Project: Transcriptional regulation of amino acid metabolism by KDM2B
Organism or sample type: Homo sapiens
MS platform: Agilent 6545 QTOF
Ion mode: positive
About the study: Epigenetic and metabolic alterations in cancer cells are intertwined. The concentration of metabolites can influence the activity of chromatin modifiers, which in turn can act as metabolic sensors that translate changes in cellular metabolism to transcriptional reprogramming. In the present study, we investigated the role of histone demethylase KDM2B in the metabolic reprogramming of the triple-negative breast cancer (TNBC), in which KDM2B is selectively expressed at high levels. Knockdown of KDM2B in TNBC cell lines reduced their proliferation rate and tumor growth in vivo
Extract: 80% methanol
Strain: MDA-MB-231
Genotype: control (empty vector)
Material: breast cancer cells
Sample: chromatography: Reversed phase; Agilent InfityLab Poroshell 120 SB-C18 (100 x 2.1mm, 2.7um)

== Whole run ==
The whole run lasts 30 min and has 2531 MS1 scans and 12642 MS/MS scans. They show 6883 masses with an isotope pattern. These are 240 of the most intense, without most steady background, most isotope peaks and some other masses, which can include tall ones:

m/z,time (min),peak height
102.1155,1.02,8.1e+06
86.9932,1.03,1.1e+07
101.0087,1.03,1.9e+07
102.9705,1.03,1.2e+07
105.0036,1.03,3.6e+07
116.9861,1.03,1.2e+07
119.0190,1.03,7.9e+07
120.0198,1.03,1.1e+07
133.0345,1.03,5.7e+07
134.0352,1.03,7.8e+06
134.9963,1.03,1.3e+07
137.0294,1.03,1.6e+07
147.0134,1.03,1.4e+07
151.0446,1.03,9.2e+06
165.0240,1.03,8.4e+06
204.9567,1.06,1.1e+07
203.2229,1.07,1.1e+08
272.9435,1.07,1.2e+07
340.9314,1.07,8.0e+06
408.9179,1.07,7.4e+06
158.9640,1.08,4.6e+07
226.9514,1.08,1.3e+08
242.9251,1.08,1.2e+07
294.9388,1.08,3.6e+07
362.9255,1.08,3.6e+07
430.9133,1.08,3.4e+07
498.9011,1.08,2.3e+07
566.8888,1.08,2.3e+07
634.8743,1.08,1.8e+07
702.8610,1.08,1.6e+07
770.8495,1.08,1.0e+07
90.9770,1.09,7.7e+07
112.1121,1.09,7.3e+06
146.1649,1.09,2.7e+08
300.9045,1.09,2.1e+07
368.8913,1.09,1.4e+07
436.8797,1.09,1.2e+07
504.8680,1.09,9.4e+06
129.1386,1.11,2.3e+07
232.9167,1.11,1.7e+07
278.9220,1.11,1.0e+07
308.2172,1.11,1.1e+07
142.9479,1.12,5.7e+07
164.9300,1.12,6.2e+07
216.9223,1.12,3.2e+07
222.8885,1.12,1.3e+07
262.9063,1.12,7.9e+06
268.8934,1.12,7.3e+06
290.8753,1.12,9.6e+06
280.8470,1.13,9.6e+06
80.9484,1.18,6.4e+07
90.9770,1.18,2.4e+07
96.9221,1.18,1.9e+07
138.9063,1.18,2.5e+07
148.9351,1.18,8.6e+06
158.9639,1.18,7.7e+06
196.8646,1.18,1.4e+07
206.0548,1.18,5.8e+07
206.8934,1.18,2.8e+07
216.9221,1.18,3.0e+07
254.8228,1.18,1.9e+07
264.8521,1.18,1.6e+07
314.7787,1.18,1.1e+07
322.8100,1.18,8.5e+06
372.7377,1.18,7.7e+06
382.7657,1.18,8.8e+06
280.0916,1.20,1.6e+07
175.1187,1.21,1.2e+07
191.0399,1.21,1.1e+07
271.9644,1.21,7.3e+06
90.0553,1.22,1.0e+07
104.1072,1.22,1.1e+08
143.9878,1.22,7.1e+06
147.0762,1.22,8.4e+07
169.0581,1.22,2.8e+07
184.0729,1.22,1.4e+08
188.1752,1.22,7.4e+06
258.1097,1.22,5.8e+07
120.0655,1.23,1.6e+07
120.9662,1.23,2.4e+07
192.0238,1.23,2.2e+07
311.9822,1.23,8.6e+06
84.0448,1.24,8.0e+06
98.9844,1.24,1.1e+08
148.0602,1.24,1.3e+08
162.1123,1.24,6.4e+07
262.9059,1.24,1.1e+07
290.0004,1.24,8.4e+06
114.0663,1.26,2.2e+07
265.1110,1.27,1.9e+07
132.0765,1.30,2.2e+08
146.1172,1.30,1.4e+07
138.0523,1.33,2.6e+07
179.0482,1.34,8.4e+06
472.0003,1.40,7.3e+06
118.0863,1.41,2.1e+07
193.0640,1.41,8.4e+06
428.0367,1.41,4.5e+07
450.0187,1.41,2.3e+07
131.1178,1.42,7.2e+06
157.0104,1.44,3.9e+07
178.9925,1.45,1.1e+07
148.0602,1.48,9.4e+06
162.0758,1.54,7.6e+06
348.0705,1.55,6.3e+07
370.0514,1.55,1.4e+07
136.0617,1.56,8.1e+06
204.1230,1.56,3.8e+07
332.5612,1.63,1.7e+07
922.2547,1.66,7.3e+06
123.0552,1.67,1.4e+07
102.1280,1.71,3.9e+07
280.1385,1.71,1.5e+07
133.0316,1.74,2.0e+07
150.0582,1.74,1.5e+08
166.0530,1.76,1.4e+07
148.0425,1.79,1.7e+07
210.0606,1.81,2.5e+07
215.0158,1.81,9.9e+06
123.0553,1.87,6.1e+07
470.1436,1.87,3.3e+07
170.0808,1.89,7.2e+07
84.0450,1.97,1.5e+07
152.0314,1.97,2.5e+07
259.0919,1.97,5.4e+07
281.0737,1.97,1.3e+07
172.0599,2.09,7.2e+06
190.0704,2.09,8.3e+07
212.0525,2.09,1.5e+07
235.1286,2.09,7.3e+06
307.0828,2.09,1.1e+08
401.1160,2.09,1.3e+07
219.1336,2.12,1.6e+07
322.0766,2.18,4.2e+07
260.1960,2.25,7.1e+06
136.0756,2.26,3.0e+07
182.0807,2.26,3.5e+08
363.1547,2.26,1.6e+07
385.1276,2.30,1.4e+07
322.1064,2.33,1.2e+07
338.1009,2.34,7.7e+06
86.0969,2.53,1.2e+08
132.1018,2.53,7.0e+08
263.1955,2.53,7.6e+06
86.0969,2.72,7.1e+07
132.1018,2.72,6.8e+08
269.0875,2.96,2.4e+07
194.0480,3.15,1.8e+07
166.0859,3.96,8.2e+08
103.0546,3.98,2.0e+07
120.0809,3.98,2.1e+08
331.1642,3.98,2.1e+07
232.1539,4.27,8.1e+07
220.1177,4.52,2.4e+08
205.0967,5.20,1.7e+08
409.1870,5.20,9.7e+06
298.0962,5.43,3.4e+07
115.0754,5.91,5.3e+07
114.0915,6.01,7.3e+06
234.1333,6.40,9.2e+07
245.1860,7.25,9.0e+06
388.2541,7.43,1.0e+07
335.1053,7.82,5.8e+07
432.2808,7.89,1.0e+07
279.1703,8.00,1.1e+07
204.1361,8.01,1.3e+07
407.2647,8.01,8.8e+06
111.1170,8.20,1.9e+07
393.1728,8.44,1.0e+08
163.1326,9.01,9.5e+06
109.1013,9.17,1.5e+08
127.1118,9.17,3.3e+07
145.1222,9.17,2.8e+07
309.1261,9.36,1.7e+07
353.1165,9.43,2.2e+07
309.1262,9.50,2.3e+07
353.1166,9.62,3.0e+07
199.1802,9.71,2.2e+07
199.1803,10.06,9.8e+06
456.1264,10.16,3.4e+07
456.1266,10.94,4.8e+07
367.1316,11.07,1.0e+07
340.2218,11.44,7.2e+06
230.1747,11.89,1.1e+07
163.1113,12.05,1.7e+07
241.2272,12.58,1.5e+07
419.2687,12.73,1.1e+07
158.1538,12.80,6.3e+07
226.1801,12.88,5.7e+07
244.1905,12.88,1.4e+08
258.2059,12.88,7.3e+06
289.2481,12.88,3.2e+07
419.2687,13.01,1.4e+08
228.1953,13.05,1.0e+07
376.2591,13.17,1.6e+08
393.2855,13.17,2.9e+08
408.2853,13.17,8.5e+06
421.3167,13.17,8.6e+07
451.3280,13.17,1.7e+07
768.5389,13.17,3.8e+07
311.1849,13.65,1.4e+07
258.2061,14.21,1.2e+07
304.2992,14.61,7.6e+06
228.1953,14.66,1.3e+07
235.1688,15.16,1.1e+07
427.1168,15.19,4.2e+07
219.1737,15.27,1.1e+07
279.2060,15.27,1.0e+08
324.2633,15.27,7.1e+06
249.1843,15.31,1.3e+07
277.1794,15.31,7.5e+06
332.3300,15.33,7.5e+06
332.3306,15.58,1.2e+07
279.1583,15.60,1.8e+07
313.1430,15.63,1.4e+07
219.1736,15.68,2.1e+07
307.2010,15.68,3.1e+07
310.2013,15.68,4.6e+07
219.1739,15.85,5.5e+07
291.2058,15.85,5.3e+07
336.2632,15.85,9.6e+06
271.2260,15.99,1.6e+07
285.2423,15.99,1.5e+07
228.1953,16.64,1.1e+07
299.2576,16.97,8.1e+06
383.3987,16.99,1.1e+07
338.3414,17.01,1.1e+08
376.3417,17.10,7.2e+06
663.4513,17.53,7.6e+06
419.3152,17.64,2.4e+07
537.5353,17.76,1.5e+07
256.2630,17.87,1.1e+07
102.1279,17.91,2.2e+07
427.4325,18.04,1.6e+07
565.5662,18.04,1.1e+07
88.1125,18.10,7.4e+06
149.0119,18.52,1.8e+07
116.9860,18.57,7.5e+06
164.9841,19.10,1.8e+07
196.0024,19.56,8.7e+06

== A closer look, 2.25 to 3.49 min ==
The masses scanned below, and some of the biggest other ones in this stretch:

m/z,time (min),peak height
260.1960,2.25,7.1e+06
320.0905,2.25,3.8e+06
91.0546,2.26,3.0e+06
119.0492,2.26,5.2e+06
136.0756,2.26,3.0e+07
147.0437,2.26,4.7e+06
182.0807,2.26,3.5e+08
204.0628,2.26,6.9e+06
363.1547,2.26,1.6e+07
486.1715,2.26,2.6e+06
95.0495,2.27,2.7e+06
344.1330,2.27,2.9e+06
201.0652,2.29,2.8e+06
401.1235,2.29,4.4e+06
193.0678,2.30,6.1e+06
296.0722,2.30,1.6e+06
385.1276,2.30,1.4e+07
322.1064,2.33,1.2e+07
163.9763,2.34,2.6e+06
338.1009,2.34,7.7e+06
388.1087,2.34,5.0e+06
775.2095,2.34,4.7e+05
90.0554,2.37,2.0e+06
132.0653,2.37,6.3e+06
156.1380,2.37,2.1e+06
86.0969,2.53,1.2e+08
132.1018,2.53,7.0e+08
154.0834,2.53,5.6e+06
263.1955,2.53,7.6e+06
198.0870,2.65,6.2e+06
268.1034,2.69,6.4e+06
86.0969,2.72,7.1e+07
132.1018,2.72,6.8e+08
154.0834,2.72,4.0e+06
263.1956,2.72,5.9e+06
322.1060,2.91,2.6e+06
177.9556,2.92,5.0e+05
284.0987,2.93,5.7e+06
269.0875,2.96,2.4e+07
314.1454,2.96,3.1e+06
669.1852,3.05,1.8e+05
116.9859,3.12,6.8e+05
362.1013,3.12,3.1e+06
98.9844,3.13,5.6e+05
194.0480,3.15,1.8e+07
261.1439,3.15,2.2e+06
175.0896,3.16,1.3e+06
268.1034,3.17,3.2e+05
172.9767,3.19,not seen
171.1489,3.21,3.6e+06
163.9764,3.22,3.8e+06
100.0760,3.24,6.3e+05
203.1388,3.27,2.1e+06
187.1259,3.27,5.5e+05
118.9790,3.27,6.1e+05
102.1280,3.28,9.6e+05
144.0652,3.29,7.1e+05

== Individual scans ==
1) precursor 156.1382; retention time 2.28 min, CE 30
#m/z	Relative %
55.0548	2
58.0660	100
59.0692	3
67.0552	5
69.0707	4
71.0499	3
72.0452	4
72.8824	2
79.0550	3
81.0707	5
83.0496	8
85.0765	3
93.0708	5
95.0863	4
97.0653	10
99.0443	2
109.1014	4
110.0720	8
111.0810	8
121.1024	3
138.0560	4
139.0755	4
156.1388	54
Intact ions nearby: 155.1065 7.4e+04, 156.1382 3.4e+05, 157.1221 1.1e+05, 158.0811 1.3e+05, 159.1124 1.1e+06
[M+H]+ of C9H17NO, probably Triacetonamine, CC1(C)CC(=O)CC(C)(C)N1.
Chance of each structure for C9H17NO [M+H]+:
  Triacetonamine, CC1(C)CC(=O)CC(C)(C)N1: 0.82
  not listed: 0.18

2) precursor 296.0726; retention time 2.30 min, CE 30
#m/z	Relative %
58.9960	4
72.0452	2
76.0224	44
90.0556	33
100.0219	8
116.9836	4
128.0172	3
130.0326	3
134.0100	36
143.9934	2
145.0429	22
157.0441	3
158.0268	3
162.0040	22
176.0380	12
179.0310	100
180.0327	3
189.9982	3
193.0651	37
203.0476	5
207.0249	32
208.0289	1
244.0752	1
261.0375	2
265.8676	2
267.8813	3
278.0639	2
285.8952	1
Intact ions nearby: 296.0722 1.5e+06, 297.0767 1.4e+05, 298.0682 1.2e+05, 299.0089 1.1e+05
Tentatively Cys-Cys-Ala, CC(NC(=O)C(CS)NC(=O)C(N)CS)C(=O)O or a related isomer (C9H17N3O4S2, [M+H]+).

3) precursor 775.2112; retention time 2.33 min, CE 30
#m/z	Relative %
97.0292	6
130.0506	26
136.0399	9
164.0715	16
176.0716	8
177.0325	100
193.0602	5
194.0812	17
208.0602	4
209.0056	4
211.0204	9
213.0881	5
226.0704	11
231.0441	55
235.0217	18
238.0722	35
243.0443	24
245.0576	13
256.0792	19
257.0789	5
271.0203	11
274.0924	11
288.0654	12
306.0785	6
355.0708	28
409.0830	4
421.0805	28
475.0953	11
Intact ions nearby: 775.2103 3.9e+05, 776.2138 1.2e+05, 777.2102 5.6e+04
Small ions: 130.0506 C5H8NO3+, 97.0292 C5H5O2+.

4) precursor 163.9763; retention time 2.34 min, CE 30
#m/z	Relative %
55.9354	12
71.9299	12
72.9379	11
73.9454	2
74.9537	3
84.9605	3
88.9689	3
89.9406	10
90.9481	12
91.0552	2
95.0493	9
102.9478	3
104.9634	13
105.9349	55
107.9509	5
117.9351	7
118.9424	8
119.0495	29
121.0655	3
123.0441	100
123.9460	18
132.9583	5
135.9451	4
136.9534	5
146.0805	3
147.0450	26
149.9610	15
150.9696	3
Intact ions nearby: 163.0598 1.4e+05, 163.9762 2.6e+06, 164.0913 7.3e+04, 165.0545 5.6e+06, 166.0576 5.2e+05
Likely inorganic or metal-containing ion.

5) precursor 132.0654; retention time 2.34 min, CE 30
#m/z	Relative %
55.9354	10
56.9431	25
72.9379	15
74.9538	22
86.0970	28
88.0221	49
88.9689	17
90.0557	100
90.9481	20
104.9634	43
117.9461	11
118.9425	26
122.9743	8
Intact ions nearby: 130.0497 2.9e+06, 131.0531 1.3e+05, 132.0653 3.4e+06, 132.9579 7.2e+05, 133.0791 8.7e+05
Likely formula C5H9NO3 ([M+H]+, ion C5H10NO3+). Much of the strong signal is not assigned to this ion.

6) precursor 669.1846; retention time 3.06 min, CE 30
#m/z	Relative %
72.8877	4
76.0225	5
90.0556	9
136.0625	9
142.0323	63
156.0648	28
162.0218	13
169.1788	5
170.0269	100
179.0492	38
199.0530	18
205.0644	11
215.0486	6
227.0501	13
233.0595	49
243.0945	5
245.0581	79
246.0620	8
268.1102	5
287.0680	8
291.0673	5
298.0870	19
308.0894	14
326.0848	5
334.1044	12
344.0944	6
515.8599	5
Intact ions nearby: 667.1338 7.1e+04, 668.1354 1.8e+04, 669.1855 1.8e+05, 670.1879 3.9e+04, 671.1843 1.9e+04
Small ions: 136.0625 C5H6N5+, 90.0556 C3H8NO2+.

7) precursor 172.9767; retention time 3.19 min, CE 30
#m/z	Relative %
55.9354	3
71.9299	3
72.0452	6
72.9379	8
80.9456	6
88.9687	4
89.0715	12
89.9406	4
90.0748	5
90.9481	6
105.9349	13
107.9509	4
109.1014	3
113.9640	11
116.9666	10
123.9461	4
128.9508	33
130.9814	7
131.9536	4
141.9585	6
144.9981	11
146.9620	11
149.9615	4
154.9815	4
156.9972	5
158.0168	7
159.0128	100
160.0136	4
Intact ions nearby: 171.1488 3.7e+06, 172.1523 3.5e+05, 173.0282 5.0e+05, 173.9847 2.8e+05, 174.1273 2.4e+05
Likely inorganic or metal-containing ion.

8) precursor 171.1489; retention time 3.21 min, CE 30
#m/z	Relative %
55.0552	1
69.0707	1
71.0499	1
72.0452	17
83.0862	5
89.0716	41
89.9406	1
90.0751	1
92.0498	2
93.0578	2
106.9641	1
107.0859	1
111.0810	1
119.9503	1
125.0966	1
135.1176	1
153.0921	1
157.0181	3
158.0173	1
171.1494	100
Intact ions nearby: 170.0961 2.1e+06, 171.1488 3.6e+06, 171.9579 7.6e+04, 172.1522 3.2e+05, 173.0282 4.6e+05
[M+H]+ of C9H18N2O; best candidate, uncertain: 3-Cyclohexyl-1,1-dimethylurea, CN(C)C(=O)NC1CCCCC1.
Chance of each structure for C9H18N2O [M+H]+:
  3-Cyclohexyl-1,1-dimethylurea, CN(C)C(=O)NC1CCCCC1: 0.65
  not listed: 0.35

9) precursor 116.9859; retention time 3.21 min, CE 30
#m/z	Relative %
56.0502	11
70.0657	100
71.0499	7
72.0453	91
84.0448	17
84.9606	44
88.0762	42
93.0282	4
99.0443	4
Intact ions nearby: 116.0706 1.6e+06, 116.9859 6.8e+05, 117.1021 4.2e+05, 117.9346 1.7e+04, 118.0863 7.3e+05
Mass differences fit CH4O to 84.9606.

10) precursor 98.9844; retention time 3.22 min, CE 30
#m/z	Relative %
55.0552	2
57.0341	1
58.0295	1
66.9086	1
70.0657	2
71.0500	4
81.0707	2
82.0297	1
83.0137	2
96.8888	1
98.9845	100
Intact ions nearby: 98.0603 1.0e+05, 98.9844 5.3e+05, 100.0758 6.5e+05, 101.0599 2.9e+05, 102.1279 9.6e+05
No confident match or formula.

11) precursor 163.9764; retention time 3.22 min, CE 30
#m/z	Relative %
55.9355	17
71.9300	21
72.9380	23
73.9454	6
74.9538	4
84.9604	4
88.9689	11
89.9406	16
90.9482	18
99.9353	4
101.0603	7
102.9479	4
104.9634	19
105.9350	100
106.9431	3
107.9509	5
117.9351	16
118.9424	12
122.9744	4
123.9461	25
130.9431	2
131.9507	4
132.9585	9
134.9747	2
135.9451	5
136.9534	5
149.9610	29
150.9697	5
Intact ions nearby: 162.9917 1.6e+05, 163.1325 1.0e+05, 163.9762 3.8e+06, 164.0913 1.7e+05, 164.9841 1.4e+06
Likely inorganic or metal-containing ion.

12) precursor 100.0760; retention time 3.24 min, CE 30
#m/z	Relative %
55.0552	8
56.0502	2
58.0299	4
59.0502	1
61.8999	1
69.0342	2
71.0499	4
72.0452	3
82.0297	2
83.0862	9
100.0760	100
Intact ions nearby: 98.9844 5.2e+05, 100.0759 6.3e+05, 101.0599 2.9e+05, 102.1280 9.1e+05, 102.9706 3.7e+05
Tentative composition C5H10NO+.

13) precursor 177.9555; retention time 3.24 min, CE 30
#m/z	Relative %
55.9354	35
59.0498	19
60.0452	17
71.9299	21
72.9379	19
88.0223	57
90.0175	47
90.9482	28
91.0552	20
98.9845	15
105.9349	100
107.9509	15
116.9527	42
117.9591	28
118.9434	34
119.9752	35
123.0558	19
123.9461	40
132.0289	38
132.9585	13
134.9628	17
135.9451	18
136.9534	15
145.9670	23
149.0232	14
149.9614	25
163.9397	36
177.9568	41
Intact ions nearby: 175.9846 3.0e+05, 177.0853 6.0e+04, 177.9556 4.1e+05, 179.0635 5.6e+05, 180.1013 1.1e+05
Likely inorganic or metal-containing ion.

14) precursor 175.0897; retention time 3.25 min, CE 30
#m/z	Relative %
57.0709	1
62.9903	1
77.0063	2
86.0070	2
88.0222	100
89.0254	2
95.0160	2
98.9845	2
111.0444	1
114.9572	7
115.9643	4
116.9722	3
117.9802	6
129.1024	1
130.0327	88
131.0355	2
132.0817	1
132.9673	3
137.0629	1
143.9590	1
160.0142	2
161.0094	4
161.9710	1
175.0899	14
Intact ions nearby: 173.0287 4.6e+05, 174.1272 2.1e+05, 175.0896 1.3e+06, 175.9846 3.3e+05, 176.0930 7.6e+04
Likely formula C7H14N2OS ([M+H]+, ion C7H15N2OS+).
Chance of each structure for C7H14N2OS [M+H]+:
  N,N-dimethylmorpholine-4-carbothioamide, CN(C)C(=S)N1CCOCC1: 0.37
  not listed: 0.63

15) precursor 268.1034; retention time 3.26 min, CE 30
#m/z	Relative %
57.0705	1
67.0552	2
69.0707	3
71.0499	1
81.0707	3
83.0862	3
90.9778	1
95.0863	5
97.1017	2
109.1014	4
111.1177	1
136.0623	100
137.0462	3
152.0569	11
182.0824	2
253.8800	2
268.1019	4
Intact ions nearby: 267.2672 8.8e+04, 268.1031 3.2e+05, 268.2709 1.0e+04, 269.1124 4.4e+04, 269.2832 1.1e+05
Likely Adenosine, Nc1ncnc2c1ncn2C1OC(CO)C(O)C1O or a close isomer (C10H13N5O4, [M+H]+). Likely class: Purine nucleosides.
Chance of each structure for C10H13N5O4 [M+H]+:
  Adenosine, Nc1ncnc2c1ncn2C1OC(CO)C(O)C1O: 0.39
  not listed: 0.61

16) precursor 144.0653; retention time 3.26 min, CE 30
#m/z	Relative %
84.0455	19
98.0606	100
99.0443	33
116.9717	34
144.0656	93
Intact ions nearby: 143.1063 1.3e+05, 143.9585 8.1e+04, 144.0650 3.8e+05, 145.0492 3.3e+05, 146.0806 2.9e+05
Ion formula C6H10NO3+; adduct and structure open.

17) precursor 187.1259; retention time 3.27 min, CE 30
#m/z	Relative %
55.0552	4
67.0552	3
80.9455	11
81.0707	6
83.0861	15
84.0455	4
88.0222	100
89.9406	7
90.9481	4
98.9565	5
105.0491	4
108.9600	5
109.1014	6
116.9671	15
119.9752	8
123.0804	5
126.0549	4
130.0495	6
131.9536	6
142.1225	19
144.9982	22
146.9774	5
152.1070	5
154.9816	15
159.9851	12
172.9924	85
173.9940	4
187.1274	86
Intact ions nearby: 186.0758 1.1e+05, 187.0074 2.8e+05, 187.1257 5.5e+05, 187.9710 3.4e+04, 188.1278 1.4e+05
Small ions: 109.1014 C8H13+, 83.0861 C6H11+, 81.0707 C6H9+.

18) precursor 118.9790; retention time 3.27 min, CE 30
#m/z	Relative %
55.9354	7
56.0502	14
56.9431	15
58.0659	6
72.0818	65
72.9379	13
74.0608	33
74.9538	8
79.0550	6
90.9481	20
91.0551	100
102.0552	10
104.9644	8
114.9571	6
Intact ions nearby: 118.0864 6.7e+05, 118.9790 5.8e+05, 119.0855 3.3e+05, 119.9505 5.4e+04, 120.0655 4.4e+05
Likely inorganic or metal-containing ion. This scan alone may not settle the call.

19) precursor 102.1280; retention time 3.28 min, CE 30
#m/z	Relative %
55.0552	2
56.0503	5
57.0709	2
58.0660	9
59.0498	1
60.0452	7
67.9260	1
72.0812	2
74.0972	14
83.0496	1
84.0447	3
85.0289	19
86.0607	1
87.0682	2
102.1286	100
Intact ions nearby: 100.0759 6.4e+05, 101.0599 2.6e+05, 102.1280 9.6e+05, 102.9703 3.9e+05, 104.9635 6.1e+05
Likely formula C6H15N ([M+H]+, ion C6H16N+).

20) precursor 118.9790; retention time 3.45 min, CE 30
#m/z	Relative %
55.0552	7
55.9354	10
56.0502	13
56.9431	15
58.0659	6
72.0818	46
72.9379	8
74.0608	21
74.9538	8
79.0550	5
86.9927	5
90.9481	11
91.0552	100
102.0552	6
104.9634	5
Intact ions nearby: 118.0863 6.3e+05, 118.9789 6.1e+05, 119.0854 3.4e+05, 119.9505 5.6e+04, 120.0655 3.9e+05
Likely inorganic or metal-containing ion. This scan alone may not settle the call.

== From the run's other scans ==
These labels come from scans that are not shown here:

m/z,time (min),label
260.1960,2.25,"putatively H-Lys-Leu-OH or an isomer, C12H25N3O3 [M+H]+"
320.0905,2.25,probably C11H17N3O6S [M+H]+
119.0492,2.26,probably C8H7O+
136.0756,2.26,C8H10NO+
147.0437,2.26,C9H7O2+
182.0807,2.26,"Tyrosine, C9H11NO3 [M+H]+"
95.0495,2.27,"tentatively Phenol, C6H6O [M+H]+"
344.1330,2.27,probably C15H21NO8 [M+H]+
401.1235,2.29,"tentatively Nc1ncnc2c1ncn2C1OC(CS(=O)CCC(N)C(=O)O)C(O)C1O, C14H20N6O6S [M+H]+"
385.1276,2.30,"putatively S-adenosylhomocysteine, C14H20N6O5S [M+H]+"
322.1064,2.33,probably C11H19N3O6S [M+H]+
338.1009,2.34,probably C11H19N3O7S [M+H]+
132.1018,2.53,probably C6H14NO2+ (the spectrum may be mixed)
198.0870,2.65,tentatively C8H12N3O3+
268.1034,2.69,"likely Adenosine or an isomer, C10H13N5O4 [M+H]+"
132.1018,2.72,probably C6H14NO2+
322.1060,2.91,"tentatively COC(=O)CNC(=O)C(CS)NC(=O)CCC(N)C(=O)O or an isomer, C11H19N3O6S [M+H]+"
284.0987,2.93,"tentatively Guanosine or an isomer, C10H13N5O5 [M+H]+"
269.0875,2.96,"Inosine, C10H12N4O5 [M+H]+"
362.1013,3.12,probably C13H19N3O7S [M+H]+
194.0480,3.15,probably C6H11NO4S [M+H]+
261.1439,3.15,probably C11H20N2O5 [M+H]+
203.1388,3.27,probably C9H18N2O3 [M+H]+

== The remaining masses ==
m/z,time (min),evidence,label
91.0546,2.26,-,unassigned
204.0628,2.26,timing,probably [M+Na]+ of the molecule that gives 182.0807 (Tyrosine)
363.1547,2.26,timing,probably [2M+H]+ of the molecule that gives 182.0807 (Tyrosine)
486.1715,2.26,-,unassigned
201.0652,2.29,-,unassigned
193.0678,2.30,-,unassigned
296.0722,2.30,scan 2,"tentatively Cys-Cys-Ala or an isomer, C9H17N3O4S2 [M+H]+"
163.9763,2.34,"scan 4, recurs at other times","probably an inorganic or metal-containing ion (perhaps background, or a peak's tail)"
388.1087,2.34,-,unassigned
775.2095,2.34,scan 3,unassigned
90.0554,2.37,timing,probably an in-source fragment of the molecule that gives 132.0653 (C5H9NO3)
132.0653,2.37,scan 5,probably C5H9NO3 [M+H]+ (the spectrum may be mixed)
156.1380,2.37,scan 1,"likely Triacetonamine, C9H17NO [M+H]+, usually a lab contaminant"
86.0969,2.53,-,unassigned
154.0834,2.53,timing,probably [M+Na]+ of the molecule that gives 132.1018 (C6H13NO2)
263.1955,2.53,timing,probably [2M+H]+ of the molecule that gives 132.1018 (C6H13NO2)
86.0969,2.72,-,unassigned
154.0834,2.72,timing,probably [M+Na]+ of the molecule that gives 132.1018 (C6H13NO2)
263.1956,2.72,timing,probably [2M+H]+ of the molecule that gives 132.1018 (C6H13NO2)
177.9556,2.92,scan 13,probably an inorganic or metal-containing ion
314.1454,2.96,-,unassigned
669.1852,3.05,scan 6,unassigned
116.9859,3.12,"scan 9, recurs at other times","unassigned (perhaps background, or a peak's tail)"
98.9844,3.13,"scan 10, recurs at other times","unassigned (perhaps background, or a peak's tail)"
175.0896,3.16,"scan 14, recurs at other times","probably C7H14N2OS [M+H]+ (perhaps background, or a peak's tail)"
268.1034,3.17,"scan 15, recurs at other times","likely Adenosine or an isomer, C10H13N5O4 [M+H]+ (perhaps background, or a peak's tail)"
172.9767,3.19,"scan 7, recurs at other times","probably an inorganic or metal-containing ion (not in the survey scan, so doubtful) (perhaps background, or a peak's tail)"
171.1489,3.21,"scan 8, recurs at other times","tentatively 3-Cyclohexyl-1,1-dimethylurea, C9H18N2O [M+H]+ (perhaps background, or a peak's tail)"
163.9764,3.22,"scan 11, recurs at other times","probably an inorganic or metal-containing ion (perhaps background, or a peak's tail)"
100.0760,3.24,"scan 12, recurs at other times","tentatively C5H10NO+ (perhaps background, or a peak's tail)"
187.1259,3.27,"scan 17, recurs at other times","unassigned (perhaps background, or a peak's tail)"
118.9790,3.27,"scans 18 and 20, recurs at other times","probably an inorganic or metal-containing ion (perhaps background, or a peak's tail)"
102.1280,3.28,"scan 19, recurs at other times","probably C6H15N [M+H]+ (perhaps background, or a peak's tail)"
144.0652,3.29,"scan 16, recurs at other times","C6H10NO3+ (perhaps background, or a peak's tail)"

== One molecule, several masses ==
- At 2.26 min, 3 masses probably come from one molecule, Tyrosine (C9H11NO3): 182.0807 [M+H]+, 204.0628 [M+Na]+ and 363.1547 [2M+H]+.
- At 2.37 min, 2 masses probably come from one molecule, C5H9NO3: 132.0653 [M+H]+ and 90.0554 fragment.
- At 2.53 min, 3 masses probably come from one molecule, C6H13NO2: 132.1018 [M+H]+, 154.0834 [M+Na]+ and 263.1955 [2M+H]+.
- At 2.72 min, 3 masses probably come from one molecule, C6H13NO2: 132.1018 [M+H]+, 154.0834 [M+Na]+ and 263.1956 [2M+H]+.